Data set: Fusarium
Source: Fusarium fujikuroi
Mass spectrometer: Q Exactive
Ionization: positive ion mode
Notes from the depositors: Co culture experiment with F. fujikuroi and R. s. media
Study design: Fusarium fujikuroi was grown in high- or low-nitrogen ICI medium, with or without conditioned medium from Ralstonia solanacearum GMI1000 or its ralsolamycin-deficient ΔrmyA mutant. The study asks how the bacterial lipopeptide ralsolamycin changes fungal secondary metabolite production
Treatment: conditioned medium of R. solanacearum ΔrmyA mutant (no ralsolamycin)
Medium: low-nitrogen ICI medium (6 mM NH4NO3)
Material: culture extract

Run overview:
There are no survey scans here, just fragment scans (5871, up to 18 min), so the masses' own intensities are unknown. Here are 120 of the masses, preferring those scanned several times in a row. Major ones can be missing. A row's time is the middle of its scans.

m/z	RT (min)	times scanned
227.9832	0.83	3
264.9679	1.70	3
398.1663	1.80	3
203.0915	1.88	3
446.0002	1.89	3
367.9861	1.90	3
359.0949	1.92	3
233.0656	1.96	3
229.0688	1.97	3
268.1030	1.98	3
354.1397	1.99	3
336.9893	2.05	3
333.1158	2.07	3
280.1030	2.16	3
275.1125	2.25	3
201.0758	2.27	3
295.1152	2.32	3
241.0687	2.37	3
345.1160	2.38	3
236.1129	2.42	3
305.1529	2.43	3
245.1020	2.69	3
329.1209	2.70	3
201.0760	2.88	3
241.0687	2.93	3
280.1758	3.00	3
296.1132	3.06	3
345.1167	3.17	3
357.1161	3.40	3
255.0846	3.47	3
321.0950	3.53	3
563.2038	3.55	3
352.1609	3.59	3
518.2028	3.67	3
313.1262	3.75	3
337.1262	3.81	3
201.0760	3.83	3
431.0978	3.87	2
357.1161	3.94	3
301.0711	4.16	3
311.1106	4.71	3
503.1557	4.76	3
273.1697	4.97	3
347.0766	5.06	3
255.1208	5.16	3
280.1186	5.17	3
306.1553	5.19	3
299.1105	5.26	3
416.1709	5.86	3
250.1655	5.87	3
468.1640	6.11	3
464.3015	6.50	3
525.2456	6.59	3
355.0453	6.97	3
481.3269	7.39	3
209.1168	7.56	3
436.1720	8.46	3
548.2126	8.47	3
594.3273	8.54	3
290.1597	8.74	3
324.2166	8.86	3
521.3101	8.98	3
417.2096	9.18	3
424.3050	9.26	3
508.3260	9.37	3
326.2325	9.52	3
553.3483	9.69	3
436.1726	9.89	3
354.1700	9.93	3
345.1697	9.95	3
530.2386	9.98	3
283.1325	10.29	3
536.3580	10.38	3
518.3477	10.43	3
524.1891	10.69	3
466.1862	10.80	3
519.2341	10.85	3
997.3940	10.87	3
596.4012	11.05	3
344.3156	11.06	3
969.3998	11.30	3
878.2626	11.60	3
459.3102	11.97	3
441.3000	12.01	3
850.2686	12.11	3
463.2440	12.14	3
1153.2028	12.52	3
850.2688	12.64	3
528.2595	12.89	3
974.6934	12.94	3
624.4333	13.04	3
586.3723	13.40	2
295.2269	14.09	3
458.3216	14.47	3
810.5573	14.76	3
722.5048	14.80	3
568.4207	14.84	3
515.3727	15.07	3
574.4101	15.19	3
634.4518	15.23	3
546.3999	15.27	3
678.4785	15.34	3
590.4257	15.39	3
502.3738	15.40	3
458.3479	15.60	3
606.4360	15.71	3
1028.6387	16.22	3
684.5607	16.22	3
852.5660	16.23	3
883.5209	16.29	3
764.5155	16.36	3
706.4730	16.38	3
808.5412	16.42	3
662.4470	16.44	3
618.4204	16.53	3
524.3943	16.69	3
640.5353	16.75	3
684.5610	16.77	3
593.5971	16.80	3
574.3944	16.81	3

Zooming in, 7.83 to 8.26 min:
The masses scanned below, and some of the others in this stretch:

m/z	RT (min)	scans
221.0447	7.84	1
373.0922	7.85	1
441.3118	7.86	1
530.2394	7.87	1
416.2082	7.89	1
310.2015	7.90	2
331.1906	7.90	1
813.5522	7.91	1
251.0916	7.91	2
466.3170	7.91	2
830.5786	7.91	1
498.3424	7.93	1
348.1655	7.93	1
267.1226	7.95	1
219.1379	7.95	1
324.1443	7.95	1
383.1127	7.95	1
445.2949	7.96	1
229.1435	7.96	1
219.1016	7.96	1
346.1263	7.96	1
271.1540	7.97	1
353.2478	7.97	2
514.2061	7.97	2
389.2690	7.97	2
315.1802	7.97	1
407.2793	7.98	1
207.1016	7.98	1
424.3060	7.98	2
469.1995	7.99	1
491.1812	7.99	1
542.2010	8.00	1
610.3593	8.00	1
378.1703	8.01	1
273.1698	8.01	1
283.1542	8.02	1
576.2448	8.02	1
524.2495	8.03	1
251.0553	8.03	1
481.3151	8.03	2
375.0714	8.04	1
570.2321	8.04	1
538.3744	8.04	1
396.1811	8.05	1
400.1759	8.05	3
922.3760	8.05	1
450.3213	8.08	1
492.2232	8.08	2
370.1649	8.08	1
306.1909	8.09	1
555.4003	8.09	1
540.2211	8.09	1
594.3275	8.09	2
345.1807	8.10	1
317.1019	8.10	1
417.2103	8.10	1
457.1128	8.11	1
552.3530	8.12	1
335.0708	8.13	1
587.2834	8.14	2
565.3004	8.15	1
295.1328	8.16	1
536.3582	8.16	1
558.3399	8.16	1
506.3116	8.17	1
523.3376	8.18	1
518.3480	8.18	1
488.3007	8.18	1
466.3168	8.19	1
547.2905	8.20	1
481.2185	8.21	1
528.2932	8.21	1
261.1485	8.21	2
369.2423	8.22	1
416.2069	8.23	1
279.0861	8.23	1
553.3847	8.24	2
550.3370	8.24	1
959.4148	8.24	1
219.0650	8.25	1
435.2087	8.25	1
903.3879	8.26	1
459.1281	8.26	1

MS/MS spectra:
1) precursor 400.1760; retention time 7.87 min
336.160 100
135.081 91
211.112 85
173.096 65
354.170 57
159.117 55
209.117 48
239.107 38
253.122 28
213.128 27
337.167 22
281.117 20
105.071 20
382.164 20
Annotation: Best ion formula, uncertain: C22H26NO6+. Another ion of the same compound would help confirm this.
Peak assignments:
- m/z 105.071 C8H9+
- m/z 135.081 C9H11O+
- m/z 159.117 C12H15+
- m/z 173.096 C12H13O+
- m/z 209.117 C12H17O3+
- m/z 211.112 C15H15O+
- m/z 213.128 C15H17O+
- m/z 239.107 C16H15O2+
- m/z 253.122 C17H17O2+
- m/z 281.117 C18H17O3+
- m/z 336.160 C21H22NO3+
- m/z 354.170 C21H24NO4+

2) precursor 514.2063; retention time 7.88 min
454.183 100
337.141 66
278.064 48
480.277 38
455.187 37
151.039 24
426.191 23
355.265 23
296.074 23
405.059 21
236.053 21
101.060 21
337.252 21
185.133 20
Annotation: Small ions: 101.060 C5H9O2+. Tentative formulas, best first: C27H31F2N3O3P+, score 0.12.

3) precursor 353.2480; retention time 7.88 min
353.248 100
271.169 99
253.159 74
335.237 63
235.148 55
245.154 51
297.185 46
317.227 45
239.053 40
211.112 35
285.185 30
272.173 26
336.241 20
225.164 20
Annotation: Composition C24H33O2+; not identified further. A better scan would help confirm this.
Peak assignments:
- m/z 211.112 C15H15O+
- m/z 225.164 C17H21+
- m/z 235.148 C18H19+
- m/z 245.154 C16H21O2+
- m/z 253.159 C18H21O+
- m/z 271.169 C18H23O2+
- m/z 285.185 C19H25O2+
- m/z 297.185 C20H25O2+
- m/z 317.227 C24H29+
- m/z 335.237 C24H31O+
- m/z 353.248 C24H33O2+ precursor

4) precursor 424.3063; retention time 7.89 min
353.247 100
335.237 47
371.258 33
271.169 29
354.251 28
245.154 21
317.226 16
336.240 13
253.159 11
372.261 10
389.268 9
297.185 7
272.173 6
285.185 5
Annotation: Tentatively 7-Ketodeoxycholic acid, CC(CCC(=O)O)C1CCC2C3C(=O)CC4CC(O)CCC4(C)C3CC(O)C12C (C24H38O5, [M+NH4]+).
Peak assignments:
- m/z 335.237 C24H31O+
- m/z 353.247 C24H33O2+
- m/z 371.258 C24H35O3+
Possible structures for C24H38O5 [M+NH4]+ (probability):
- 7-Ketodeoxycholic acid, CC(CCC(=O)O)C1CCC2C3C(=O)CC4CC(O)CCC4(C)C3CC(O)C12C 0.66
- none of these 0.34

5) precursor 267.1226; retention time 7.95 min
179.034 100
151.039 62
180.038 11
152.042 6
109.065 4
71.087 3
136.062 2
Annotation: C14H19O5+; most likely C14H18O5 as [M+H]+. No structure assigned.
Peak assignments:
- m/z 109.065 C7H9O+
- m/z 151.039 C8H7O3+
- m/z 179.034 C9H7O4+

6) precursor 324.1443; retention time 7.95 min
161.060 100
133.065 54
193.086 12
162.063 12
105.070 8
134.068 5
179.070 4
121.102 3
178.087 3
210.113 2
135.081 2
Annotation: Composition C16H22NO6+; not identified further.
Peak assignments:
- m/z 105.070 C8H9+
- m/z 133.065 C9H9O+
- m/z 161.060 C10H9O2+
- m/z 193.086 C11H13O3+

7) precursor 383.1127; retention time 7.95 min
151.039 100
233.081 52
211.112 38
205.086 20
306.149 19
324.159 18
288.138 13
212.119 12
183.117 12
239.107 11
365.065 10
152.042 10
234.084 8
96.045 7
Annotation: C21H19O7+; most likely C21H18O7 as [M+H]+. No structure assigned.
Peak assignments:
- m/z 151.039 C8H7O3+
- m/z 183.117 C14H15+
- m/z 205.086 C12H13O3+
- m/z 211.112 C15H15O+
- m/z 233.081 C13H13O4+
- m/z 239.107 C16H15O2+
Possible structures for C21H18O7 [M+H]+ (probability):
- mitorubrin, CC=CC1=CC2=CC(=O)C(C)(OC(=O)c3c(C)cc(O)cc3O)C(=O)C2=CO1 0.48
- Isodiscoloranone a, CC1(C)C=Cc2c(cc3c(c2O)C(=O)C(c2cc4c(cc2O)OCO4)CO3)O1 0.07
- CC1(C)C=Cc2c(cc(O)c3c2OCC(c2cc4c(cc2O)OCO4)C3=O)O1 0.04
- none of these 0.41

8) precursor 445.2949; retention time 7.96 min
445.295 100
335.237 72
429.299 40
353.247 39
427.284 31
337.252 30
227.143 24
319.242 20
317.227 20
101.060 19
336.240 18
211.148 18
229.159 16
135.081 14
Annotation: Best ion formula, uncertain: C27H41O5+.
Peak assignments:
- m/z 101.060 C5H9O2+
- m/z 135.081 C9H11O+
- m/z 211.148 C16H19+
- m/z 227.143 C16H19O+
- m/z 229.159 C16H21O+
- m/z 317.227 C24H29+
- m/z 319.242 C24H31+
- m/z 335.237 C24H31O+
- m/z 337.252 C24H33O+
- m/z 353.247 C24H33O2+
- m/z 445.295 C27H41O5+ precursor

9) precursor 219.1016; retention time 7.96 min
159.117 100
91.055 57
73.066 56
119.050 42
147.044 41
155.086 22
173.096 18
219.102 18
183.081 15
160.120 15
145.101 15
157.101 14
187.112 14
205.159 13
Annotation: Composition C13H15O3+; not identified further.
Peak assignments:
- m/z 73.066 C4H9O+
- m/z 91.055 C7H7+
- m/z 119.050 C8H7O+
- m/z 145.101 C11H13+
- m/z 147.044 C9H7O2+
- m/z 155.086 C12H11+
- m/z 157.101 C12H13+
- m/z 173.096 C12H13O+
- m/z 183.081 C13H11O+
- m/z 219.102 C13H15O3+ precursor

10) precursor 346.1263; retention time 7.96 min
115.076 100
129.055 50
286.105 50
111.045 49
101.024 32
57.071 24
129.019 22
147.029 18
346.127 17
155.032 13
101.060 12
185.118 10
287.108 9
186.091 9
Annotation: Composition C16H21NNaO6+; not identified further. Another ion of the same compound would help confirm this.
Peak assignments:
- m/z 57.071 C4H9+
- m/z 101.024 C4H5O3+
- m/z 101.060 C5H9O2+
- m/z 111.045 C6H7O2+
- m/z 115.076 C6H11O2+
- m/z 129.019 C5H5O4+
- m/z 129.055 C6H9O3+
- m/z 147.029 C5H7O5+
- m/z 155.032 C5H8NaO4+
- m/z 185.118 C10H17O3+
- m/z 186.091 C12H12NO+
- m/z 286.105 C14H17NNaO4+
- m/z 346.127 C16H21NNaO6+ precursor

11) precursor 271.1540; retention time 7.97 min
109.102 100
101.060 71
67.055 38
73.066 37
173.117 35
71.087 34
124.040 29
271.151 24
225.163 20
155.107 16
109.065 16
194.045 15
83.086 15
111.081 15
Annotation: Best ion formula, uncertain: C14H23O5+.
Peak assignments:
- m/z 67.055 C5H7+
- m/z 71.087 C5H11+
- m/z 73.066 C4H9O+
- m/z 83.086 C6H11+
- m/z 101.060 C5H9O2+
- m/z 109.065 C7H9O+
- m/z 109.102 C8H13+
- m/z 111.081 C7H11O+
- m/z 155.107 C9H15O2+
- m/z 173.117 C9H17O3+

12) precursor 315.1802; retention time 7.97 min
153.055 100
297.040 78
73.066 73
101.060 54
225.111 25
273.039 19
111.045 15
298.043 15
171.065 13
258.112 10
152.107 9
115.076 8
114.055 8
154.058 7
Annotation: Small ions: 115.076 C6H11O2+, 114.055 C5H8NO2+, 111.045 C6H7O2+, 101.060 C5H9O2+, 73.066 C4H9O+.

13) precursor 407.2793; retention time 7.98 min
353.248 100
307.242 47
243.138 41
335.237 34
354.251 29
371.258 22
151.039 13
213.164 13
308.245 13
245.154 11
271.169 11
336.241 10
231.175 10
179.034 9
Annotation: C24H38O5, [M+H]+: 3-alpha-7-beta-12-keto or an isomer (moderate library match). CC(CCC(=O)O)C1CCC2C3C(O)CC4CC(O)CCC4(C)C3CC(=O)C12C.
Peak assignments:
- m/z 213.164 C16H21+
- m/z 231.175 C16H23O+
- m/z 245.154 C16H21O2+
- m/z 307.242 C23H31+
- m/z 335.237 C24H31O+
- m/z 353.248 C24H33O2+
- m/z 371.258 C24H35O3+

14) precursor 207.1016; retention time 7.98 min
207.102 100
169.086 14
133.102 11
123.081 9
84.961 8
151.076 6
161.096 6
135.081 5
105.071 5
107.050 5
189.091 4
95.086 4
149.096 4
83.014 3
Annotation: Formula only (level 4): ion C12H15O3+; adduct uncertain.
Peak assignments:
- m/z 83.014 C4H3O2+
- m/z 95.086 C7H11+
- m/z 105.071 C8H9+
- m/z 107.050 C7H7O+
- m/z 123.081 C8H11O+
- m/z 133.102 C10H13+
- m/z 135.081 C9H11O+
- m/z 149.096 C10H13O+
- m/z 151.076 C9H11O2+
- m/z 161.096 C11H13O+
- m/z 169.086 C9H13O3+
- m/z 189.091 C12H13O2+
- m/z 207.102 C12H15O3+ precursor

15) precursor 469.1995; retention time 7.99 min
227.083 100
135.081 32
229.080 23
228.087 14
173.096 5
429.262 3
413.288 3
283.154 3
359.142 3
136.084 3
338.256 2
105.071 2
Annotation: Small ions: 135.081 C9H11O+. Tentative formulas, best first: C22H33N2O7S+, score 0.31.

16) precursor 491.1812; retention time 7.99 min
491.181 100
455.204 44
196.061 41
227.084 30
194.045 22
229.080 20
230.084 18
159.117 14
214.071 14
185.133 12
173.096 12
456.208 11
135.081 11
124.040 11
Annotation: Probably not a sample metabolite as such: calcium adduct ion, CaC15H37N3O10S+.

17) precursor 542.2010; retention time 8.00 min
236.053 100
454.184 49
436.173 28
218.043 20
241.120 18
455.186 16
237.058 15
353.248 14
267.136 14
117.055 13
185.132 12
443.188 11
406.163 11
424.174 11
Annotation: Small ions: 117.055 C5H9O3+.

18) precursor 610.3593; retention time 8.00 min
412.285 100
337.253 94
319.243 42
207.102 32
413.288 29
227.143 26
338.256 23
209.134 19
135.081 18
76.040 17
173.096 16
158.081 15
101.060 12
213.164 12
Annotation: Small ions: 135.081 C9H11O+, 101.060 C5H9O2+, 76.040 C2H6NO2+.

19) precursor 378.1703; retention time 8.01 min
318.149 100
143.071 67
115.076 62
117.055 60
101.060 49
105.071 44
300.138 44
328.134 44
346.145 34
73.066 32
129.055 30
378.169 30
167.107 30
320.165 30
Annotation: Best ion formula, uncertain: C23H24NO4+.
Peak assignments:
- m/z 73.066 C4H9O+
- m/z 101.060 C5H9O2+
- m/z 105.071 C8H9+
- m/z 115.076 C6H11O2+
- m/z 117.055 C5H9O3+
- m/z 129.055 C6H9O3+
- m/z 143.071 C7H11O3+
- m/z 167.107 C10H15O2+
- m/z 300.138 C21H18NO+
- m/z 318.149 C21H20NO2+
- m/z 320.165 C21H22NO2+
- m/z 328.134 C22H18NO2+
- m/z 346.145 C22H20NO3+
- m/z 378.169 C23H24NO4+ precursor

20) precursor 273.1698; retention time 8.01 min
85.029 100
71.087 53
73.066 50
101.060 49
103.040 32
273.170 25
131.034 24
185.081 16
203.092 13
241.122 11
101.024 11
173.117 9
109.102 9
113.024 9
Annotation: Tentative formulas, best first: C14H25O5+, score 0.74. Top candidate: [M+H]+ of C14H24O5. Under C14H25O5+: assigned product ions: 203.092 C9H15O5+, 185.081 C9H13O4+, 173.117 C9H17O3+, 131.034 C5H7O4+, 113.024 C5H5O3+, 109.102 C8H13+, 103.040 C4H7O3+, 101.060 C5H9O2+, 101.024 C4H5O3+, 85.029 C4H5O2+, 73.066 C4H9O+, 71.087 C5H11+.

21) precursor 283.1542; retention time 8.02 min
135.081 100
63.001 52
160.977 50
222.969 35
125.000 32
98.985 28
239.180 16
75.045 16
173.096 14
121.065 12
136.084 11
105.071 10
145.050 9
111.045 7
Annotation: Best ion formula, uncertain: C15H23O5+. This spectrum alone may not be enough to confirm it. Some main peaks are unassigned, so the spectrum may be mixed.

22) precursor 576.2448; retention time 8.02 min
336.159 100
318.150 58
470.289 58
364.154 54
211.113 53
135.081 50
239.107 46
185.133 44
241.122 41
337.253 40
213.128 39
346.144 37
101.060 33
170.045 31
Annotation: C29H38NO11+; most likely C29H37NO11 as [M+H]+. No structure assigned.
Peak assignments:
- m/z 101.060 C5H9O2+
- m/z 135.081 C9H11O+
- m/z 170.045 C7H8NO4+
- m/z 185.133 C14H17+
- m/z 211.113 C15H15O+
- m/z 213.128 C15H17O+
- m/z 239.107 C16H15O2+
- m/z 318.150 C21H20NO2+
- m/z 336.159 C21H22NO3+
- m/z 337.253 C24H33O+
- m/z 364.154 C19H24O7+•

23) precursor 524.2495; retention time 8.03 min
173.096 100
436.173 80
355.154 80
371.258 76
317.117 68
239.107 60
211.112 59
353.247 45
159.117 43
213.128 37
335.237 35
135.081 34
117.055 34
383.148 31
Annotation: Small ions: 159.117 C12H15+, 135.081 C9H11O+, 117.055 C5H9O3+.

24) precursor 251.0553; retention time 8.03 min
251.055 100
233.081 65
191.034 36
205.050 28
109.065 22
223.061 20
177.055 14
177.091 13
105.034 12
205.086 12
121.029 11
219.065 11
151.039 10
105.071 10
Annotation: C12H11O6+; most likely C12H10O6 as [M+H]+. No structure assigned.
Peak assignments:
- m/z 105.034 C7H5O+
- m/z 105.071 C8H9+
- m/z 121.029 C7H5O2+
- m/z 151.039 C8H7O3+
- m/z 177.055 C10H9O3+
- m/z 191.034 C10H7O4+
- m/z 205.050 C11H9O4+
- m/z 223.061 C11H11O5+
- m/z 251.055 C12H11O6+ precursor

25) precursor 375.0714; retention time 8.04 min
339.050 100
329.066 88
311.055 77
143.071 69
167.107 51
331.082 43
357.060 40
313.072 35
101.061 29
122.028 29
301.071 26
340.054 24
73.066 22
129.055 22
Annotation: C18H15O9+; most likely C18H14O9 as [M+H]+. No structure assigned.
Peak assignments:
- m/z 129.055 C6H9O3+
- m/z 301.071 C16H13O6+
- m/z 311.055 C17H11O6+
- m/z 313.072 C17H13O6+
- m/z 329.066 C17H13O7+
- m/z 331.082 C17H15O7+
- m/z 339.050 C18H11O7+

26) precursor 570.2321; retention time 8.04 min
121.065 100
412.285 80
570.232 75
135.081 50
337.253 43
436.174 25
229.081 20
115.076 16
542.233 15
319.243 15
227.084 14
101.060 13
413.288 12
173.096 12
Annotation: Small ions: 135.081 C9H11O+, 121.065 C8H9O+, 115.076 C6H11O2+, 101.060 C5H9O2+.

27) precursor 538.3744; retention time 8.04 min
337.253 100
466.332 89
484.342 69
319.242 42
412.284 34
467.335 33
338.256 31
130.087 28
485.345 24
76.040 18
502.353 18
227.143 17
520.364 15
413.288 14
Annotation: C30H52NO7+; most likely C30H51NO7 as [M+H]+. No structure assigned. Class: Steroids and steroid derivatives.
Peak assignments:
- m/z 76.040 C2H6NO2+
- m/z 130.087 C6H12NO2+
- m/z 227.143 C16H19O+
- m/z 412.284 C23H40O6+•
- m/z 466.332 C30H44NO3+
- m/z 484.342 C30H46NO4+
- m/z 502.353 C30H48NO5+
- m/z 520.364 C30H50NO6+

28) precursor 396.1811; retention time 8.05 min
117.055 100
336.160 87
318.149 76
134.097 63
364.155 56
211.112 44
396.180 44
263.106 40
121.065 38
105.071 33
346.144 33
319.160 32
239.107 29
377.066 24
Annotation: Best ion formula, uncertain: C23H26NO5+.
Peak assignments:
- m/z 105.071 C8H9+
- m/z 117.055 C5H9O3+
- m/z 121.065 C8H9O+
- m/z 134.097 C9H12N+
- m/z 211.112 C15H15O+
- m/z 239.107 C16H15O2+
- m/z 318.149 C21H20NO2+
- m/z 336.160 C21H22NO3+
- m/z 346.144 C22H20NO3+
- m/z 364.155 C22H22NO4+
- m/z 396.180 C23H26NO5+ precursor

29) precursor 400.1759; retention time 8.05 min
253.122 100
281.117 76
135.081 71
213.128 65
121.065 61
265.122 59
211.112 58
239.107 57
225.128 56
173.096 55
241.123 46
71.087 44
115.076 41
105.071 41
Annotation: Best ion formula, uncertain: C22H26NO6+.
Peak assignments:
- m/z 71.087 C5H11+
- m/z 105.071 C8H9+
- m/z 115.076 C6H11O2+
- m/z 121.065 C8H9O+
- m/z 135.081 C9H11O+
- m/z 173.096 C12H13O+
- m/z 211.112 C15H15O+
- m/z 213.128 C15H17O+
- m/z 225.128 C16H17O+
- m/z 239.107 C16H15O2+
- m/z 241.123 C16H17O2+
- m/z 253.122 C17H17O2+
- m/z 265.122 C18H17O2+
- m/z 281.117 C18H17O3+

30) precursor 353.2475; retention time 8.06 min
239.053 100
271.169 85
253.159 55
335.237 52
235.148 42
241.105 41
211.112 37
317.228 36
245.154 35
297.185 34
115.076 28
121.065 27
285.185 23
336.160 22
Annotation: Best ion formula, uncertain: C24H33O2+. A better scan would help confirm this.
Peak assignments:
- m/z 115.076 C6H11O2+
- m/z 121.065 C8H9O+
- m/z 211.112 C15H15O+
- m/z 235.148 C18H19+
- m/z 245.154 C16H21O2+
- m/z 253.159 C18H21O+
- m/z 271.169 C18H23O2+
- m/z 285.185 C19H25O2+
- m/z 297.185 C20H25O2+
- m/z 317.228 C24H29+
- m/z 335.237 C24H31O+

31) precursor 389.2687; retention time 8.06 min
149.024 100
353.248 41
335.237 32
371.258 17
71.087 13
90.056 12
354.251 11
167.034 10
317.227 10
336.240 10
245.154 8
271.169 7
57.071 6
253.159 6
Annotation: Appears at about the same time as scan 4, and the two masses fit one molecule, C24H38O5, as [M+NH4]+ there and [M+H-H2O]+ here. So this ion is probably C24H37O4+.
Peak assignments:
- m/z 57.071 C4H9+
- m/z 71.087 C5H11+
- m/z 149.024 C8H5O3+
- m/z 167.034 C8H7O4+
- m/z 245.154 C16H21O2+
- m/z 271.169 C18H23O2+
- m/z 317.227 C24H29+
- m/z 335.237 C24H31O+
- m/z 353.248 C24H33O2+
- m/z 371.258 C24H35O3+

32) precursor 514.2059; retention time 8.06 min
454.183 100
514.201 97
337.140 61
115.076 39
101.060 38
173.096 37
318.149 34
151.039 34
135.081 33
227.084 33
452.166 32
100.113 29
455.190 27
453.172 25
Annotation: Small ions: 135.081 C9H11O+, 115.076 C6H11O2+, 101.060 C5H9O2+, 100.113 C6H14N+.

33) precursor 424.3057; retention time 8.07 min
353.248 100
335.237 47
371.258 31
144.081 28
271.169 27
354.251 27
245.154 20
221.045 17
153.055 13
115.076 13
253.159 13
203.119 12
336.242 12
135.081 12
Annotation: Composition C24H42NO5+; not identified further.
Peak assignments:
- m/z 115.076 C6H11O2+
- m/z 135.081 C9H11O+
- m/z 153.055 C8H9O3+
- m/z 335.237 C24H31O+
- m/z 353.248 C24H33O2+
- m/z 371.258 C24H35O3+

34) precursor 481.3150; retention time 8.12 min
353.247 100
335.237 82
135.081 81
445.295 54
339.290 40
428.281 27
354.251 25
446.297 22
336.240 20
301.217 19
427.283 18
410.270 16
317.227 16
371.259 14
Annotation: C27H45O7+; most likely C27H44O7 as [M+H]+. No structure assigned. Class: Steroids and steroid derivatives.
Peak assignments:
- m/z 135.081 C9H11O+
- m/z 301.217 C20H29O2+
- m/z 317.227 C24H29+
- m/z 335.237 C24H31O+
- m/z 339.290 C21H39O3+
- m/z 353.247 C24H33O2+
- m/z 371.259 C24H35O3+
- m/z 410.270 C23H38O6+•
- m/z 445.295 C27H41O5+

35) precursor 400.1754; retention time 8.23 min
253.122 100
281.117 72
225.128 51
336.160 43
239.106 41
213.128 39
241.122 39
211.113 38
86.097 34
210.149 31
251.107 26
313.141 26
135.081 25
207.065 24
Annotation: C22H26NO6+; most likely C22H25NO6 as [M+H]+. No structure assigned.
Peak assignments:
- m/z 86.097 C5H12N+
- m/z 135.081 C9H11O+
- m/z 207.065 C11H11O4+
- m/z 210.149 C12H20NO2+
- m/z 211.113 C15H15O+
- m/z 213.128 C15H17O+
- m/z 225.128 C16H17O+
- m/z 241.122 C16H17O2+
- m/z 251.107 C17H15O2+
- m/z 253.122 C17H17O2+
- m/z 281.117 C18H17O3+
- m/z 336.160 C21H22NO3+

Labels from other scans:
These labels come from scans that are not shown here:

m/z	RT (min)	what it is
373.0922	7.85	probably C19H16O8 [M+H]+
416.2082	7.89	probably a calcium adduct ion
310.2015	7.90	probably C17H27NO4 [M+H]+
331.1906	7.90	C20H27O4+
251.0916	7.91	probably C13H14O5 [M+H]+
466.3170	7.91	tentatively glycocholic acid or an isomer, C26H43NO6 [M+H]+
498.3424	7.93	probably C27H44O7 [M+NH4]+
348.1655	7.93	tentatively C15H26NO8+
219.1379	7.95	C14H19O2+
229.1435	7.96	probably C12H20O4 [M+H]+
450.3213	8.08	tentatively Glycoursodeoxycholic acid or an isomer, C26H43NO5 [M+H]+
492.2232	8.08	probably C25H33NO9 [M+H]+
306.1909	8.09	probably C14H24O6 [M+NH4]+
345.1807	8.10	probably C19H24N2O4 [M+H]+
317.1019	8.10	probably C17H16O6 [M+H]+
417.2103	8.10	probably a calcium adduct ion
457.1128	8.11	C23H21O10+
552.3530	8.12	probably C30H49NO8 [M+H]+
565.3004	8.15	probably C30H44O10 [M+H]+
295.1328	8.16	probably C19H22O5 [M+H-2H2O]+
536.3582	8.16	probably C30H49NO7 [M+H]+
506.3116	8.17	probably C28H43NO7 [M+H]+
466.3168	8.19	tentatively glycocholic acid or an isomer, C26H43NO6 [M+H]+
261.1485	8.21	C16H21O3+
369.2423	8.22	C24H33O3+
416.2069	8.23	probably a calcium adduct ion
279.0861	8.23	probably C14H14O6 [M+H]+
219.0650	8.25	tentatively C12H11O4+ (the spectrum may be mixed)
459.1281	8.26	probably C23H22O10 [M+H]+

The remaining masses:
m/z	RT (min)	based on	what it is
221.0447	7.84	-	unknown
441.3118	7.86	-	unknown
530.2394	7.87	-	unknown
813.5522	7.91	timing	probably [2M+H]+ of the molecule that gives 424.3060 (tentatively 7-Ketodeoxycholic acid)
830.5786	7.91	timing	probably [2M+NH4]+ of the molecule that gives 424.3060 (tentatively 7-Ketodeoxycholic acid)
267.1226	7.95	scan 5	probably C14H18O5 [M+H]+
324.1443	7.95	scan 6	C16H22NO6+
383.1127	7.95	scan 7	probably C21H18O7 [M+H]+
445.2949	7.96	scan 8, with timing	probably [M+H-2H2O]+ of the molecule that gives 481.3151 (C27H44O7)
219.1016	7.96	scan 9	C13H15O3+
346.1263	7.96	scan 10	probably C16H21NNaO6+
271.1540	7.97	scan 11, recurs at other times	tentatively C14H23O5+ (perhaps background, or a peak's tail)
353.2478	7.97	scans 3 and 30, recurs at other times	probably C24H33O2+ (perhaps background, or a peak's tail)
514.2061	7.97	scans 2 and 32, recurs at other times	unknown (perhaps background, or a peak's tail)
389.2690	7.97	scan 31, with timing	probably [M+H-H2O]+ of the molecule that gives 424.3060 (tentatively 7-Ketodeoxycholic acid)
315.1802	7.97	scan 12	unknown
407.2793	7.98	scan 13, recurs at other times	tentatively 3-alpha-7-beta-12-keto or an isomer, C24H38O5 [M+H]+ (perhaps background, or a peak's tail)
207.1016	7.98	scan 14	C12H15O3+
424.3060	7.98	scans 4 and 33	tentatively 7-Ketodeoxycholic acid, C24H38O5 [M+NH4]+
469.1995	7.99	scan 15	unknown
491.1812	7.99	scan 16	probably a calcium adduct ion
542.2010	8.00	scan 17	unknown
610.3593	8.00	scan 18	unknown
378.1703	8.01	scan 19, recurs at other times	tentatively C23H24NO4+ (perhaps background, or a peak's tail)
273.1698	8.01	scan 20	unknown
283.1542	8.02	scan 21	tentatively C15H23O5+ (the spectrum may be mixed)
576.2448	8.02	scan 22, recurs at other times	probably C29H37NO11 [M+H]+ (perhaps background, or a peak's tail)
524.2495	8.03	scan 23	unknown
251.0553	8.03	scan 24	probably C12H10O6 [M+H]+
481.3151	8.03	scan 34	probably C27H44O7 [M+H]+
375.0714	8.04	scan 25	probably C18H14O9 [M+H]+
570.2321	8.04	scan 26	unknown
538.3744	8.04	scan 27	probably C30H51NO7 [M+H]+
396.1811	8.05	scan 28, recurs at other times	tentatively C23H26NO5+ (perhaps background, or a peak's tail)
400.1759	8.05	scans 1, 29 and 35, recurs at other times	probably C22H25NO6 [M+H]+ (perhaps background, or a peak's tail)
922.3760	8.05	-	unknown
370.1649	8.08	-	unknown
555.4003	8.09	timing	probably [M+NH4]+ of the molecule that gives 538.3744 (C30H51NO7)
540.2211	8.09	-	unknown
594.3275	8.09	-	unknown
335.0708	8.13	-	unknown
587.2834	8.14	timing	probably [M+Na]+ of the molecule that gives 565.3004 (C30H44O10)
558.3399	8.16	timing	probably [M+Na]+ of the molecule that gives 536.3582 (C30H49NO7)
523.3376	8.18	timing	probably [M+NH4]+ of the molecule that gives 506.3116 (C28H43NO7)
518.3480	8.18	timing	probably [M+H-H2O]+ of the molecule that gives 536.3582 (C30H49NO7)
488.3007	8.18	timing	probably [M+Na]+ of the molecule that gives 466.3168 (tentatively glycocholic acid or an isomer)
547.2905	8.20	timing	probably [M+H-H2O]+ of the molecule that gives 565.3004 (C30H44O10)
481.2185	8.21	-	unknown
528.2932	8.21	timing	probably [M+Na]+ of the molecule that gives 506.3116 (C28H43NO7)
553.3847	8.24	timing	probably [M+NH4]+ of the molecule that gives 536.3582 (C30H49NO7)
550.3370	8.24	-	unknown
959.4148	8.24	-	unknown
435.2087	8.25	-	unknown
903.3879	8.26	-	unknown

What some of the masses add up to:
- At 7.98 min, 4 masses probably come from one molecule, tentatively 7-Ketodeoxycholic acid (C24H38O5): 424.3060 [M+NH4]+, 389.2690 [M+H-H2O]+, 813.5522 [2M+H]+ and 830.5786 [2M+NH4]+.
- At 8.03 min, 2 masses probably come from one molecule, C27H44O7: 481.3151 [M+H]+ and 445.2949 [M+H-2H2O]+.
- At 8.04 min, 2 masses probably come from one molecule, C30H51NO7: 538.3744 [M+H]+ and 555.4003 [M+NH4]+.
- At 8.15 min, 3 masses probably come from one molecule, C30H44O10: 565.3004 [M+H]+, 587.2834 [M+Na]+ and 547.2905 [M+H-H2O]+.
- At 8.16 min, 4 masses probably come from one molecule, C30H49NO7: 536.3582 [M+H]+, 558.3399 [M+Na]+, 553.3847 [M+NH4]+ and 518.3480 [M+H-H2O]+.
- At 8.17 min, 3 masses probably come from one molecule, C28H43NO7: 506.3116 [M+H]+, 528.2932 [M+Na]+ and 523.3376 [M+NH4]+.
- At 8.19 min, 2 masses probably come from one molecule, tentatively glycocholic acid or an isomer (C26H43NO6): 466.3168 [M+H]+ and 488.3007 [M+Na]+.